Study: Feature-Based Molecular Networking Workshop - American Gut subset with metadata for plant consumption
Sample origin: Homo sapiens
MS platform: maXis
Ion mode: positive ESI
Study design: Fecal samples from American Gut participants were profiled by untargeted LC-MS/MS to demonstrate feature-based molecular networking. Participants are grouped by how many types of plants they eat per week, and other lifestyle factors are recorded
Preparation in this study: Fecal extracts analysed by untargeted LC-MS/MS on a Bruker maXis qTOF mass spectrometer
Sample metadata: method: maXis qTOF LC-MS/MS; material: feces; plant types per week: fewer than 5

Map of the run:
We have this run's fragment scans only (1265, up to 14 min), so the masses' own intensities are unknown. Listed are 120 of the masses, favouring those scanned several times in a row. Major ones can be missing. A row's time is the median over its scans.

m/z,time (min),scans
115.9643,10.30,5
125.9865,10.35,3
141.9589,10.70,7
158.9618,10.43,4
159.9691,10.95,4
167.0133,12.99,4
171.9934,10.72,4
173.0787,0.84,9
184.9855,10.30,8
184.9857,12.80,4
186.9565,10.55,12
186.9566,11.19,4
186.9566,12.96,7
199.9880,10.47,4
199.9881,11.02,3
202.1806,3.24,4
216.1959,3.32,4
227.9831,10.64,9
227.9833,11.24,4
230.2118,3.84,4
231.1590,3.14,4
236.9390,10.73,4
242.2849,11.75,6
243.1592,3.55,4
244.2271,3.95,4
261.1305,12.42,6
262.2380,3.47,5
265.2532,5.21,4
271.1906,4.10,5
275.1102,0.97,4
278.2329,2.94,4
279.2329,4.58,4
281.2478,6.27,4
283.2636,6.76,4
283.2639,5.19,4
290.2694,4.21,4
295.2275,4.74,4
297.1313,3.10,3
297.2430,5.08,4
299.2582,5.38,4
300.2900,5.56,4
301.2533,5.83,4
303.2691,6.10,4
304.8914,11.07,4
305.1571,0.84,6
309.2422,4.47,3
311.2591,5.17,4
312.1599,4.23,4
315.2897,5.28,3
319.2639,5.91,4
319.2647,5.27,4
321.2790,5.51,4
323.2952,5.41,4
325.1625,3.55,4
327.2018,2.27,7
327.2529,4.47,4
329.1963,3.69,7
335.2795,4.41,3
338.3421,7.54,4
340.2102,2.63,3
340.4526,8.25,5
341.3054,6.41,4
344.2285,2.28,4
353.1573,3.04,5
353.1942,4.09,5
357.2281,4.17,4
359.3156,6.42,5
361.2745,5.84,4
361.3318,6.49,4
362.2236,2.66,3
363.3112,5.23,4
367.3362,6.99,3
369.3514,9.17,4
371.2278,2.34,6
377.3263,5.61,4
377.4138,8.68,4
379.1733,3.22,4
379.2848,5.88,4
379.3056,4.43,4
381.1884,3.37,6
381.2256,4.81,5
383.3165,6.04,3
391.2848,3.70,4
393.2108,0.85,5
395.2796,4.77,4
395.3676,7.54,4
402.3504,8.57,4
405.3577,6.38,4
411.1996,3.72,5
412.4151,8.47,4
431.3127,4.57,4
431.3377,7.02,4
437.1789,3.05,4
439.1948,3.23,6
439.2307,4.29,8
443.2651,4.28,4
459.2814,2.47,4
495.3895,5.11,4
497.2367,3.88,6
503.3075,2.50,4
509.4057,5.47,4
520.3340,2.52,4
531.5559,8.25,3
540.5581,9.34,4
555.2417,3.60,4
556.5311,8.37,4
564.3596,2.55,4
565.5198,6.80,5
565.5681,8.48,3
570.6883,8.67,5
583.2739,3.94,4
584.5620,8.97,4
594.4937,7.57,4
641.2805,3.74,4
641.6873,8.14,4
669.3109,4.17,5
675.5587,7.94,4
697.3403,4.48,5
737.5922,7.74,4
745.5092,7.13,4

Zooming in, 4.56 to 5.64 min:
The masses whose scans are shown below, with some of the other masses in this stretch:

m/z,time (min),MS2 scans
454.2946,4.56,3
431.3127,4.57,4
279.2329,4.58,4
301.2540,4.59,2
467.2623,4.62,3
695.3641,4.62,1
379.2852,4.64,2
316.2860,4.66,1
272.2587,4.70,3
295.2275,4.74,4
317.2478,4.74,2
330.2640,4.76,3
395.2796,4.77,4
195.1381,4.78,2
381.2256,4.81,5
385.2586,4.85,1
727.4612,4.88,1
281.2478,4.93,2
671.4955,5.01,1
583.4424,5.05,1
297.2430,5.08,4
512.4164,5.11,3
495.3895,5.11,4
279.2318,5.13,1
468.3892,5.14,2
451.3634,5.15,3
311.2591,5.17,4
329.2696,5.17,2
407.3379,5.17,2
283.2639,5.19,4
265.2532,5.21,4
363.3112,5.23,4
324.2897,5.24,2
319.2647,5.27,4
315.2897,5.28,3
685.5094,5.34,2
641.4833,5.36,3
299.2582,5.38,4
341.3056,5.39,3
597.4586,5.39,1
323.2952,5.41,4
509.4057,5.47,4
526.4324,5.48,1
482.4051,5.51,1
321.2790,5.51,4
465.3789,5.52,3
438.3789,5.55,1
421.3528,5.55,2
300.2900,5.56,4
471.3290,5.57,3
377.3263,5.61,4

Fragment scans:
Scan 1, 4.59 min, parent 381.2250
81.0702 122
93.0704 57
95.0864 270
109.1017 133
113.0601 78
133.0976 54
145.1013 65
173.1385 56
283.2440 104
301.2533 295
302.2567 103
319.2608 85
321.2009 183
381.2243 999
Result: Composition C19H34NaO6+; not identified further. A better scan would help confirm this.

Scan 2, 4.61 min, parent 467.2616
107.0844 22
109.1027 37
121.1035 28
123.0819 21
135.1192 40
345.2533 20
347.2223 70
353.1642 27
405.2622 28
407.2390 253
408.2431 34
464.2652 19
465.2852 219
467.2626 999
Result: Best ion formula, uncertain: C23H40NaO8+. A better scan would help confirm this.

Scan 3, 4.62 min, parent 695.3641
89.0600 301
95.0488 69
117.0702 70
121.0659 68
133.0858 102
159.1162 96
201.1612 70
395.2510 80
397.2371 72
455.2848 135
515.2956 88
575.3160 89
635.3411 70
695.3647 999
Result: Neutral losses: C2H4O2 to 635.3411. Low-mass fragments fit 121.0659 C8H9O+, 117.0702 C9H9+, 89.0600 C4H9O2+. Often a marker: 89.0600 (polyethylene glycol unit); isomers are possible.

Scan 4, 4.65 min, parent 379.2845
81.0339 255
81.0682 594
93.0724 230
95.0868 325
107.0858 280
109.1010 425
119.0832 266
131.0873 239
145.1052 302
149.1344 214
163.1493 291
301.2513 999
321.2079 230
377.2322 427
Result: Composition C23H39O4+; not identified further.

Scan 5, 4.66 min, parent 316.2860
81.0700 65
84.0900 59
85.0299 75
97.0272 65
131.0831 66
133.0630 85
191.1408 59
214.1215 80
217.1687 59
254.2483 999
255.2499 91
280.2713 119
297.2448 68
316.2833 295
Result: Best ion formula, uncertain: C18H38NO3+. Confidence 0.61.
Candidates for C18H37NO3 [M+H]+, with the chance of each: N-[2-(2-hydroxyethoxy)ethyl]tetradecanamide, CCCCCCCCCCCCCC(=O)NCCOCCO: 0.20 | not listed: 0.80
Fragment ions: 81.0700: C6H9+ | 85.0299: C4H5O2+ | 254.2483: C16H32NO+ (loss of C2H6O2) | 316.2833: C18H38NO3+ (precursor)

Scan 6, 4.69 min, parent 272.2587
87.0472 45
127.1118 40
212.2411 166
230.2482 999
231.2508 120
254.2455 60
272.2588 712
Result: C16H34NO2+; most likely C16H33NO2 as [M+H]+. No structure assigned. A better scan would help confirm this. Confidence 0.89.
Fragment ions: 127.1118: C8H15O+ | 230.2482: C14H32NO+ (loss of C2H2O) | 272.2588: C16H34NO2+ (precursor)

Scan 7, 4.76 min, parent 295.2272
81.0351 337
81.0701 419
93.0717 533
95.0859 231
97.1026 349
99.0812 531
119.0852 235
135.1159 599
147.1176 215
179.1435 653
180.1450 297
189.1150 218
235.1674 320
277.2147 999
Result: Composition C18H31O3+; not identified further. A better scan would help confirm this.

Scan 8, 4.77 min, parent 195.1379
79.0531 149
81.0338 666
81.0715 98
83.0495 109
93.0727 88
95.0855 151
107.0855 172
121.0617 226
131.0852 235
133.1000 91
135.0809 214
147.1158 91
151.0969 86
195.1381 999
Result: C12H19O2+; most likely C12H18O2 as [M+H]+. No structure assigned. A better scan would help confirm this. Confidence 0.71.
Candidates for C12H18O2 [M+H]+, with the chance of each: 5-cyclohexyl-3a,4,5,6a-tetrahydrofuro[2,3-b]furan, C1=CC2CC(C3CCCCC3)OC2O1: 0.04 | Myrtenyl acetate, CC(=O)OCC1=CCC2CC1C2(C)C: 0.03 | 11-ethyl-1-oxaspiro[5.5]undec-2-en-4-one, CCC1CCCCC12CC(=O)C=CO2: 0.03 | not listed: 0.90
Fragment ions: 81.0338: C5H5O+ | 83.0495: C5H7O+ | 95.0855: C7H11+ | 107.0855: C8H11+ (loss of C4H8O2) | 131.0852: C10H11+ | 135.0809: C9H11O+ (loss of C3H8O) | 195.1381: C12H19O2+ (precursor)

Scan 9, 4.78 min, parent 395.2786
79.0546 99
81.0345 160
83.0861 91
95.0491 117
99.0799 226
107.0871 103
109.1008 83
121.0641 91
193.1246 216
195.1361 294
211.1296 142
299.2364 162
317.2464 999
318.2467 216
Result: Best ion formula, uncertain: C23H39O5+. Confidence 0.81.
Fragment ions: 79.0546: C6H7+ | 81.0345: C5H5O+ | 83.0861: C6H11+ | 95.0491: C6H7O+ | 99.0799: C6H11O+ | 109.1008: C8H13+ | 121.0641: C8H9O+ | 299.2364: C21H31O+ | 317.2464: C21H33O2+ (loss of C2H6O3)

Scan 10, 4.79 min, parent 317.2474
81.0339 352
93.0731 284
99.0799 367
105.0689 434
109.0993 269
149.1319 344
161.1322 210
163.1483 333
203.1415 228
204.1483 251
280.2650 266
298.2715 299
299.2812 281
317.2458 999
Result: Composition C21H33O2+; not identified further.

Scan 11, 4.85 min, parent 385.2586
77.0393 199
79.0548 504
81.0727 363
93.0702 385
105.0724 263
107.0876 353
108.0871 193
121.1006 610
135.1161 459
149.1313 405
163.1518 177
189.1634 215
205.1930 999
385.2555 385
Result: Best ion formula, uncertain: C21H37O6+.

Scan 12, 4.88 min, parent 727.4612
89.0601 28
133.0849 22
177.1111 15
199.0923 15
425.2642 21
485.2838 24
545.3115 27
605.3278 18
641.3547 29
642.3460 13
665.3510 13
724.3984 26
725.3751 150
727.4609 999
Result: Low-mass fragments fit 89.0601 C4H9O2+. Often a marker: 89.0601 (polyethylene glycol unit); isomers are possible.

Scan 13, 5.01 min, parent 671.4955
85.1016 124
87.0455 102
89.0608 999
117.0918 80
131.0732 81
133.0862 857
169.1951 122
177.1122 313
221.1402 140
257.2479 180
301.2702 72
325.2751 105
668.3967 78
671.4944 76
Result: C34H71O12+; most likely C34H70O12 as [M+H]+. No structure assigned. Confidence 0.77. Likely class: Organooxygen compounds.
Candidates for C34H70O12 [M+H]+, with the chance of each: CCCCCCCCCCCCOCCOCCOCCOCCOCCOCCOCCOCCOCCOCCOCCO: 0.40 | not listed: 0.60
Fragment ions: 85.1016: C6H13+ | 87.0455: C4H7O2+ | 89.0608: C4H9O2+ | 117.0918: C6H13O2+ | 133.0862: C6H13O3+ | 169.1951: C12H25+ | 177.1122: C8H17O4+ | 221.1402: C10H21O5+ | 257.2479: C16H33O2+ | 325.2751: C20H37O3+ | 671.4944: C34H71O12+ (precursor)

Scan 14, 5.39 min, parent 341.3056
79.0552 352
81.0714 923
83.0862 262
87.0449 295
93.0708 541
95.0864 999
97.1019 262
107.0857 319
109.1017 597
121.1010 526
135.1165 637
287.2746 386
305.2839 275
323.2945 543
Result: C21H41O3+; most likely C21H40O3 as [M+H]+. No structure assigned. Confidence 0.98.
Candidates for C21H40O3 [M+H]+, with the chance of each: henicosa-12,15-diene-1,2,4-triol, CCCCCC=CCC=CCCCCCCCC(O)CC(O)CO: 0.27 | henicosa-12,15-diene-1,2,3-triol, CCCCCC=CCC=CCCCCCCCCC(O)C(O)CO: 0.05 | not listed: 0.68
Fragment ions: 79.0552: C6H7+ | 83.0862: C6H11+ | 87.0449: C4H7O2+ | 93.0708: C7H9+ | 95.0864: C7H11+ | 97.1019: C7H13+ | 107.0857: C8H11+ | 109.1017: C8H13+ | 121.1010: C9H13+ | 135.1165: C10H15+ | 287.2746: C21H35+ (loss of 3 H2O) | 305.2839: C21H37O+ (loss of 2 H2O) | 323.2945: C21H39O2+ (loss of H2O)

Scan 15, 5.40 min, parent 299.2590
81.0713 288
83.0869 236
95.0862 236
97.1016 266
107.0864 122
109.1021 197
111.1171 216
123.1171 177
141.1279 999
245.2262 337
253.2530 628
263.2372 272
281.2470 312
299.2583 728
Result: Composition C18H35O3+; not identified further. Confidence 1.00. Likely class: Fatty Acyls.
Fragment ions: 81.0713: C6H9+ | 83.0869: C6H11+ | 95.0862: C7H11+ | 97.1016: C7H13+ | 107.0864: C8H11+ | 109.1021: C8H13+ | 111.1171: C8H15+ | 123.1171: C9H15+ | 141.1279: C9H17O+ | 245.2262: C18H29+ (loss of 3 H2O) | 253.2530: C17H33O+ (loss of CH2O2) | 263.2372: C18H31O+ (loss of 2 H2O) | 281.2470: C18H33O2+ (loss of H2O) | 299.2583: C18H35O3+ (precursor)

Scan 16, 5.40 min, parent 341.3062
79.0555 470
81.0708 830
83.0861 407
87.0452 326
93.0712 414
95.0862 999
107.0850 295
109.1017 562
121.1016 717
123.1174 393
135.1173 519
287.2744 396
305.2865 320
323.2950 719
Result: C21H41O3+; most likely C21H40O3 as [M+H]+. No structure assigned. Confidence 0.98.
Candidates for C21H40O3 [M+H]+, with the chance of each: henicosa-12,15-diene-1,2,4-triol, CCCCCC=CCC=CCCCCCCCC(O)CC(O)CO: 0.27 | henicosa-12,15-diene-1,2,3-triol, CCCCCC=CCC=CCCCCCCCCC(O)C(O)CO: 0.05 | not listed: 0.68
Fragment ions: 79.0555: C6H7+ | 81.0708: C6H9+ | 83.0861: C6H11+ | 87.0452: C4H7O2+ | 93.0712: C7H9+ | 95.0862: C7H11+ | 107.0850: C8H11+ | 109.1017: C8H13+ | 121.1016: C9H13+ | 123.1174: C9H15+ | 135.1173: C10H15+ | 287.2744: C21H35+ (loss of 3 H2O) | 305.2865: C21H37O+ (loss of 2 H2O) | 323.2950: C21H39O2+ (loss of H2O)

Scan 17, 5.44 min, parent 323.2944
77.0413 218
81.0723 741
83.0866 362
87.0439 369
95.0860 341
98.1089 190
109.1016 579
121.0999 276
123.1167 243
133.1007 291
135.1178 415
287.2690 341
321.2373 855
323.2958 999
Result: Appears at about the same time as scan 14, and together they fit one molecule, C21H40O3, as [M+H]+ there and [M+H-H2O]+ here. That would make the ion C21H39O2+.

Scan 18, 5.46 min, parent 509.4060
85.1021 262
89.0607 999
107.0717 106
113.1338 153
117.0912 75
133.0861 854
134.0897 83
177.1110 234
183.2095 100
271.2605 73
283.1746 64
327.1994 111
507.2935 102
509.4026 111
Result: C27H57O8+; most likely C27H56O8 as [M+H]+. No structure assigned. Confidence 0.97. Likely class: Organooxygen compounds.
Candidates for C27H56O8 [M+H]+, with the chance of each: CCCCCCCCCCCCCOCCOCCOCCOCCOCCOCCOCCO: 0.13 | CC(C)CCCCCCCCCCOCCOCCOCCOCCOCCOCCOCCO: 0.09 | not listed: 0.78
Fragment ions: 85.1021: C6H13+ | 107.0717: C4H11O3+ | 113.1338: C8H17+ | 117.0912: C6H13O2+ | 283.1746: C12H27O7+ | 509.4026: C27H57O8+ (precursor)

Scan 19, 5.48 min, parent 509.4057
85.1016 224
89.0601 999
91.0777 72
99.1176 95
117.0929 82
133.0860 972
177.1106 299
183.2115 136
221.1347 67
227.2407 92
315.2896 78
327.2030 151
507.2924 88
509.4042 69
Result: C27H57O8+; most likely C27H56O8 as [M+H]+. No structure assigned. Confidence 0.97. Likely class: Organooxygen compounds.
Candidates for C27H56O8 [M+H]+, with the chance of each: CCCCCCCCCCCCCOCCOCCOCCOCCOCCOCCOCCO: 0.13 | CC(C)CCCCCCCCCCOCCOCCOCCOCCOCCOCCOCCO: 0.09 | not listed: 0.78
Fragment ions: 85.1016: C6H13+ | 99.1176: C7H15+ | 183.2115: C13H27+ | 315.2896: C19H39O3+ | 327.2030: C14H31O8+ | 509.4042: C27H57O8+ (precursor)

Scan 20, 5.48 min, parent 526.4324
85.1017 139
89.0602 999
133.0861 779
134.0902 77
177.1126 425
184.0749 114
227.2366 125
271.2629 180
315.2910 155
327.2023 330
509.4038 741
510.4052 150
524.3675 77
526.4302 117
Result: Elutes with scan 18, and together they fit one molecule, C27H56O8, as [M+H]+ there and [M+NH4]+ here. So this ion is probably C27H60NO8+.
Candidates for C27H56O8 [M+NH4]+, with the chance of each: CCCCCCCCCCCCCOCCOCCOCCOCCOCCOCCOCCO: 0.11 | CC(C)CCCCCCCCCCOCCOCCOCCOCCOCCOCCOCCO: 0.11 | not listed: 0.78
Fragment ions: 85.1017: C6H13+ | 227.2366: C15H31O+ | 271.2629: C17H35O2+ | 327.2023: C14H31O8+ | 509.4038: C27H57O8+ (loss of NH3) | 526.4302: C27H60NO8+ (precursor)

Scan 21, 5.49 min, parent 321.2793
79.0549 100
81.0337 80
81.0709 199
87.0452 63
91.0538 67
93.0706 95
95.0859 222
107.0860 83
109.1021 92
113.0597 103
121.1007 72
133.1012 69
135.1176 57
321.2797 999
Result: Composition C21H37O2+; not identified further. Confidence 1.00.
Fragment ions: 79.0549: C6H7+ | 81.0337: C5H5O+ | 81.0709: C6H9+ | 87.0452: C4H7O2+ | 91.0538: C7H7+ | 93.0706: C7H9+ | 95.0859: C7H11+ | 107.0860: C8H11+ | 109.1021: C8H13+ | 113.0597: C6H9O2+ | 121.1007: C9H13+ | 133.1012: C10H13+ | 135.1176: C10H15+ | 321.2797: C21H37O2+ (precursor)

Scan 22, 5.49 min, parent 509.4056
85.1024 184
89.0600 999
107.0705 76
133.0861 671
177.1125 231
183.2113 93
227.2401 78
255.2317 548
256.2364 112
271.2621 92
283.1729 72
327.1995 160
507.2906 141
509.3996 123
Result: C27H57O8+; most likely C27H56O8 as [M+H]+. No structure assigned. Confidence 0.93. Likely class: Organooxygen compounds.
Candidates for C27H56O8 [M+H]+, with the chance of each: CCCCCCCCCCCCCOCCOCCOCCOCCOCCOCCOCCO: 0.20 | CC(C)CCCCCCCCCCOCCOCCOCCOCCOCCOCCOCCO: 0.05 | not listed: 0.75
Fragment ions: 85.1024: C6H13+ | 107.0705: C4H11O3+ | 183.2113: C13H27+ | 255.2317: C16H31O2+ | 271.2621: C17H35O2+

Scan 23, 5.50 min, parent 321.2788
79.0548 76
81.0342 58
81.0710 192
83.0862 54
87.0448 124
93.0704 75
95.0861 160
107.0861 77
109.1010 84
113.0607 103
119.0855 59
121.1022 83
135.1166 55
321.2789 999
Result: Composition C21H37O2+; not identified further. Confidence 1.00.
Fragment ions: 79.0548: C6H7+ | 81.0342: C5H5O+ | 81.0710: C6H9+ | 83.0862: C6H11+ | 87.0448: C4H7O2+ | 93.0704: C7H9+ | 95.0861: C7H11+ | 107.0861: C8H11+ | 109.1010: C8H13+ | 113.0607: C6H9O2+ | 119.0855: C9H11+ | 121.1022: C9H13+ | 135.1166: C10H15+ | 321.2789: C21H37O2+ (precursor)

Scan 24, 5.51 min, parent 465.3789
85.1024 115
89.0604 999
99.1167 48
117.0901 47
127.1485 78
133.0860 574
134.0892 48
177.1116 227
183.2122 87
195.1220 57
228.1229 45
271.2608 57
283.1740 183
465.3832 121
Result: C25H53O7+; most likely C25H52O7 as [M+H]+. No structure assigned. Confidence 0.97. Likely class: Organooxygen compounds.
Fragment ions: 85.1024: C6H13+ | 99.1167: C7H15+ | 117.0901: C6H13O2+ | 127.1485: C9H19+ | 183.2122: C13H27+ | 195.1220: C8H19O5+ | 283.1740: C12H27O7+ | 465.3832: C25H53O7+ (precursor)

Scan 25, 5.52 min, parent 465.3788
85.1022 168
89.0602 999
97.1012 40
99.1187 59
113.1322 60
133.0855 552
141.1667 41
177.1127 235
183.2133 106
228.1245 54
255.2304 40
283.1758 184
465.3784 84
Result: C25H53O7+; most likely C25H52O7 as [M+H]+. No structure assigned. Confidence 0.96. Likely class: Organooxygen compounds.
Fragment ions: 85.1022: C6H13+ | 97.1012: C7H13+ | 113.1322: C8H17+ | 283.1758: C12H27O7+ | 465.3784: C25H53O7+ (precursor)

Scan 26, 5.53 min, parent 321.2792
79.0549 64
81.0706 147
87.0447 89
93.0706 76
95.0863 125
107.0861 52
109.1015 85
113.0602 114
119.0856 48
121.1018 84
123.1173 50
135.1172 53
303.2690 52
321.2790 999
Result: Composition C21H37O2+; not identified further. Confidence 1.00.
Fragment ions: 79.0549: C6H7+ | 81.0706: C6H9+ | 87.0447: C4H7O2+ | 93.0706: C7H9+ | 95.0863: C7H11+ | 107.0861: C8H11+ | 109.1015: C8H13+ | 113.0602: C6H9O2+ | 119.0856: C9H11+ | 121.1018: C9H13+ | 123.1173: C9H15+ | 135.1172: C10H15+ | 303.2690: C21H35O+ (loss of H2O) | 321.2790: C21H37O2+ (precursor)

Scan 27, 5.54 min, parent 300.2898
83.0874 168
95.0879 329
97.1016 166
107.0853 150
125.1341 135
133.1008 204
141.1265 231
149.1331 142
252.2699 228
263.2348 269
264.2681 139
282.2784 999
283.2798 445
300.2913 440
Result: C18H38NO2+; most likely C18H37NO2 as [M+H]+. No structure assigned. Confidence 1.00.
Fragment ions: 97.1016: C7H13+ | 107.0853: C8H11+ | 133.1008: C10H13+ | 149.1331: C11H17+ | 252.2699: C17H34N+ (loss of CH4O2) | 264.2681: C18H34N+ (loss of 2 H2O) | 282.2784: C18H36NO+ (loss of H2O) | 300.2913: C18H38NO2+ (precursor)

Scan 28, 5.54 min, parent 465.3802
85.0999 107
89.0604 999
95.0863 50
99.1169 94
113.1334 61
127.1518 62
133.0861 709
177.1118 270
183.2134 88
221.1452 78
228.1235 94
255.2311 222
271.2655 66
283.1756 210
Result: C25H53O7+; most likely C25H52O7 as [M+H]+. No structure assigned. Confidence 0.94. Likely class: Organooxygen compounds.
Fragment ions: 95.0863: C7H11+ | 99.1169: C7H15+ | 113.1334: C8H17+ | 255.2311: C16H31O2+ | 271.2655: C17H35O2+ | 283.1756: C12H27O7+

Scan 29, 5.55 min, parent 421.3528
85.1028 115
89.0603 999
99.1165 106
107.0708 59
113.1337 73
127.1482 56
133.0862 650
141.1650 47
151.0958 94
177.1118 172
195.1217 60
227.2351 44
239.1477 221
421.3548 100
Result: [M+H]+ of C23H48O6; a weak lead is 2-[2-[2-[2-(2-tridecoxyethoxy)ethoxy]ethoxy]ethoxy]ethanol, CCCCCCCCCCCCCOCCOCCOCCOCCOCCO or something close to it. Confidence 0.51. Likely class: Organooxygen compounds.
Candidates for C23H48O6 [M+H]+, with the chance of each: 2-[2-[2-[2-(2-tridecoxyethoxy)ethoxy]ethoxy]ethoxy]ethanol, CCCCCCCCCCCCCOCCOCCOCCOCCOCCO: 0.43 | CC(C)CC(C)CC(C)CC(C)COCCOCCOCCOCCOCCO: 0.04 | CC(C)CC(C)CCCC(C)CCOCCOCCOCCOCCOCCO: 0.03 | not listed: 0.50
Fragment ions: 99.1165: C7H15+ | 107.0708: C4H11O3+ | 113.1337: C8H17+ | 127.1482: C9H19+ | 141.1650: C10H21+ | 151.0958: C6H15O4+ | 421.3548: C23H49O6+ (precursor)

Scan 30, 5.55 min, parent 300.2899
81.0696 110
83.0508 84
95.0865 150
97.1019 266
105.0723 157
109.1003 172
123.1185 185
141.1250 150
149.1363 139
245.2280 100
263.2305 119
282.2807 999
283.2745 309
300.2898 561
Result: Composition C18H38NO2+; not identified further. Confidence 1.00.
Fragment ions: 81.0696: C6H9+ | 95.0865: C7H11+ | 97.1019: C7H13+ | 109.1003: C8H13+ | 282.2807: C18H36NO+ (loss of H2O) | 300.2898: C18H38NO2+ (precursor)

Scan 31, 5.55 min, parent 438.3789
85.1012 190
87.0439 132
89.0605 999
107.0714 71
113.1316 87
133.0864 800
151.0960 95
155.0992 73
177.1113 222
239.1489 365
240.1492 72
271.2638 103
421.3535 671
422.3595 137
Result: Appears at about the same time as scan 29, and the two masses fit one molecule, C23H48O6, as [M+H]+ there and [M+NH4]+ here. So this ion is probably C23H52NO6+.
Fragment ions: 85.1012: C6H13+ | 87.0439: C4H7O2+ | 107.0714: C4H11O3+ | 113.1316: C8H17+ | 151.0960: C6H15O4+ | 239.1489: C10H23O6+ | 421.3535: C23H49O6+ (loss of NH3)

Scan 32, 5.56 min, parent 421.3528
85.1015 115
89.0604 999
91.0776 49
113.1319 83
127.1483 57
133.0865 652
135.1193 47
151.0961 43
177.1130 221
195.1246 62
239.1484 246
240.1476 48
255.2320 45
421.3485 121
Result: Composition C23H49O6+; not identified further. Confidence 0.99. Likely class: Organooxygen compounds.
Fragment ions: 85.1015: C6H13+ | 113.1319: C8H17+ | 127.1483: C9H19+ | 151.0961: C6H15O4+ | 195.1246: C8H19O5+ | 239.1484: C10H23O6+

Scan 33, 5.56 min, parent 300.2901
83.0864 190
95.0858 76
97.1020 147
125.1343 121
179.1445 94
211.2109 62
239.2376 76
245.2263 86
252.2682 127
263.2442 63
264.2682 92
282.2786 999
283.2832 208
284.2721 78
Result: Composition C18H38NO2+; not identified further. Confidence 1.00.
Fragment ions: 83.0864: C6H11+ | 95.0858: C7H11+ | 97.1020: C7H13+ | 239.2376: C16H31O+ (loss of C2H7NO) | 252.2682: C17H34N+ (loss of CH4O2) | 264.2682: C18H34N+ (loss of 2 H2O) | 282.2786: C18H36NO+ (loss of H2O)

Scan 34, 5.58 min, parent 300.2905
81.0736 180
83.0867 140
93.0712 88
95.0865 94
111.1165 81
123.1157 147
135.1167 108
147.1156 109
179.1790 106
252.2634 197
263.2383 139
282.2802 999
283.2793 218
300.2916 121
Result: Composition C18H38NO2+; not identified further. Confidence 1.00.
Fragment ions: 83.0867: C6H11+ | 93.0712: C7H9+ | 95.0865: C7H11+ | 111.1165: C8H15+ | 135.1167: C10H15+ | 282.2802: C18H36NO+ (loss of H2O) | 300.2916: C18H38NO2+ (precursor)

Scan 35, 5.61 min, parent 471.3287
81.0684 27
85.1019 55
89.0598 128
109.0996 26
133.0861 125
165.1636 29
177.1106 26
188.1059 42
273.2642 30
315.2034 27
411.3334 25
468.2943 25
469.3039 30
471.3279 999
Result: Low-mass fragments fit 89.0598 C4H9O2+, 85.1019 C6H13+. Often a marker: 89.0598 (polyethylene glycol unit); isomers are possible.

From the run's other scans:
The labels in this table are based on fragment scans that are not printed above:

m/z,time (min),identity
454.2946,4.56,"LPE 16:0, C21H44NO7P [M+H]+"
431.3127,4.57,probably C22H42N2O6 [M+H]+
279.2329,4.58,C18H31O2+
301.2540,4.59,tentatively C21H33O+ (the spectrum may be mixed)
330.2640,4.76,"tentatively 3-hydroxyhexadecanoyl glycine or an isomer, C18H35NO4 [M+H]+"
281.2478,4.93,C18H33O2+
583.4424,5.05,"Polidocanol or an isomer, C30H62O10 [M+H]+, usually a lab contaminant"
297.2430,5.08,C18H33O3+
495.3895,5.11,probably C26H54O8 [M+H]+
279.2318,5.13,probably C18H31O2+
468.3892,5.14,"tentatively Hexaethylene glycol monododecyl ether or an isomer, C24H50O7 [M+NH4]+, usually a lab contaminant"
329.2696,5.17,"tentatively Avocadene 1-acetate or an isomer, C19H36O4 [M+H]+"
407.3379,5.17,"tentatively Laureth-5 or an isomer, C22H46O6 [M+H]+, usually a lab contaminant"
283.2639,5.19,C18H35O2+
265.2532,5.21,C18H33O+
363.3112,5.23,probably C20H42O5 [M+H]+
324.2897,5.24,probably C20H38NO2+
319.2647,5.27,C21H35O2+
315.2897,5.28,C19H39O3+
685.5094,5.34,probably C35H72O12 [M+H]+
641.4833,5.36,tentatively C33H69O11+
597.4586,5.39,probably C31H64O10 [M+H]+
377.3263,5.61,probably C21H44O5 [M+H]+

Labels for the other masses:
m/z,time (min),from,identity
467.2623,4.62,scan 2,tentatively C23H40NaO8+
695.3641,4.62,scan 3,unassigned
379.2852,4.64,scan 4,probably C23H39O4+
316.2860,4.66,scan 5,tentatively C18H38NO3+
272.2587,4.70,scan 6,probably C16H33NO2 [M+H]+
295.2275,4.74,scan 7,probably C18H31O3+
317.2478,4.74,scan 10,probably C21H33O2+
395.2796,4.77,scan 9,tentatively C23H39O5+
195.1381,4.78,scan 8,probably C12H18O2 [M+H]+
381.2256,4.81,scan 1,probably C19H34NaO6+
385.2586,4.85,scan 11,tentatively C21H37O6+
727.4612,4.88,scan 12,unassigned
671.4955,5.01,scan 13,probably C34H70O12 [M+H]+
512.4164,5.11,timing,probably [M+NH4]+ of the molecule that gives 495.3895 (C26H54O8)
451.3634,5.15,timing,"probably [M+H]+ of the molecule that gives 468.3892 (tentatively Hexaethylene glycol monododecyl ether or an isomer), usually a lab contaminant"
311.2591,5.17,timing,probably [M+H-H2O]+ of the molecule that gives 329.2696 (tentatively Avocadene 1-acetate or an isomer)
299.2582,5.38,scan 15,C18H35O3+
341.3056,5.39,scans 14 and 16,probably C21H40O3 [M+H]+
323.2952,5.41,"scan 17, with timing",probably [M+H-H2O]+ of the molecule that gives 341.3056 (C21H40O3)
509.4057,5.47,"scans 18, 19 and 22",probably C27H56O8 [M+H]+
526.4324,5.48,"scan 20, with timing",probably [M+NH4]+ of the molecule that gives 509.4057 (C27H56O8)
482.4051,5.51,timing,probably [M+NH4]+ of the molecule that gives 465.3789 (C25H52O7)
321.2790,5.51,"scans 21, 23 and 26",C21H37O2+
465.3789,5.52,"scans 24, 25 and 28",probably C25H52O7 [M+H]+
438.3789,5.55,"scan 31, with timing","probably [M+NH4]+ of the molecule that gives 421.3528 (C23H48O6), usually a lab contaminant"
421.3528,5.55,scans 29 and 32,"tentatively 2-[2-[2-[2-(2-tridecoxyethoxy)ethoxy]ethoxy]ethoxy]ethanol or an isomer, C23H48O6 [M+H]+, usually a lab contaminant"
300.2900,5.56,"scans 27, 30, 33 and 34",probably C18H37NO2 [M+H]+
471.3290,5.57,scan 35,unassigned

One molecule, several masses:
- At 5.11 min, 2 masses probably come from one molecule, C26H54O8: 495.3895 [M+H]+ and 512.4164 [M+NH4]+.
- At 5.14 min, 2 masses probably come from one molecule, tentatively Hexaethylene glycol monododecyl ether or an isomer (C24H50O7), usually a lab contaminant: 468.3892 [M+NH4]+ and 451.3634 [M+H]+.
- At 5.17 min, 2 masses probably come from one molecule, tentatively Avocadene 1-acetate or an isomer (C19H36O4): 329.2696 [M+H]+ and 311.2591 [M+H-H2O]+.
- At 5.39 min, 2 masses probably come from one molecule, C21H40O3: 341.3056 [M+H]+ and 323.2952 [M+H-H2O]+.
- At 5.47 min, 2 masses probably come from one molecule, C27H56O8: 509.4057 [M+H]+ and 526.4324 [M+NH4]+.
- At 5.52 min, 2 masses probably come from one molecule, C25H52O7: 465.3789 [M+H]+ and 482.4051 [M+NH4]+.
- At 5.55 min, 2 masses probably come from one molecule, tentatively 2-[2-[2-[2-(2-tridecoxyethoxy)ethoxy]ethoxy]ethoxy]ethanol or an isomer (C23H48O6), usually a lab contaminant: 421.3528 [M+H]+ and 438.3789 [M+NH4]+.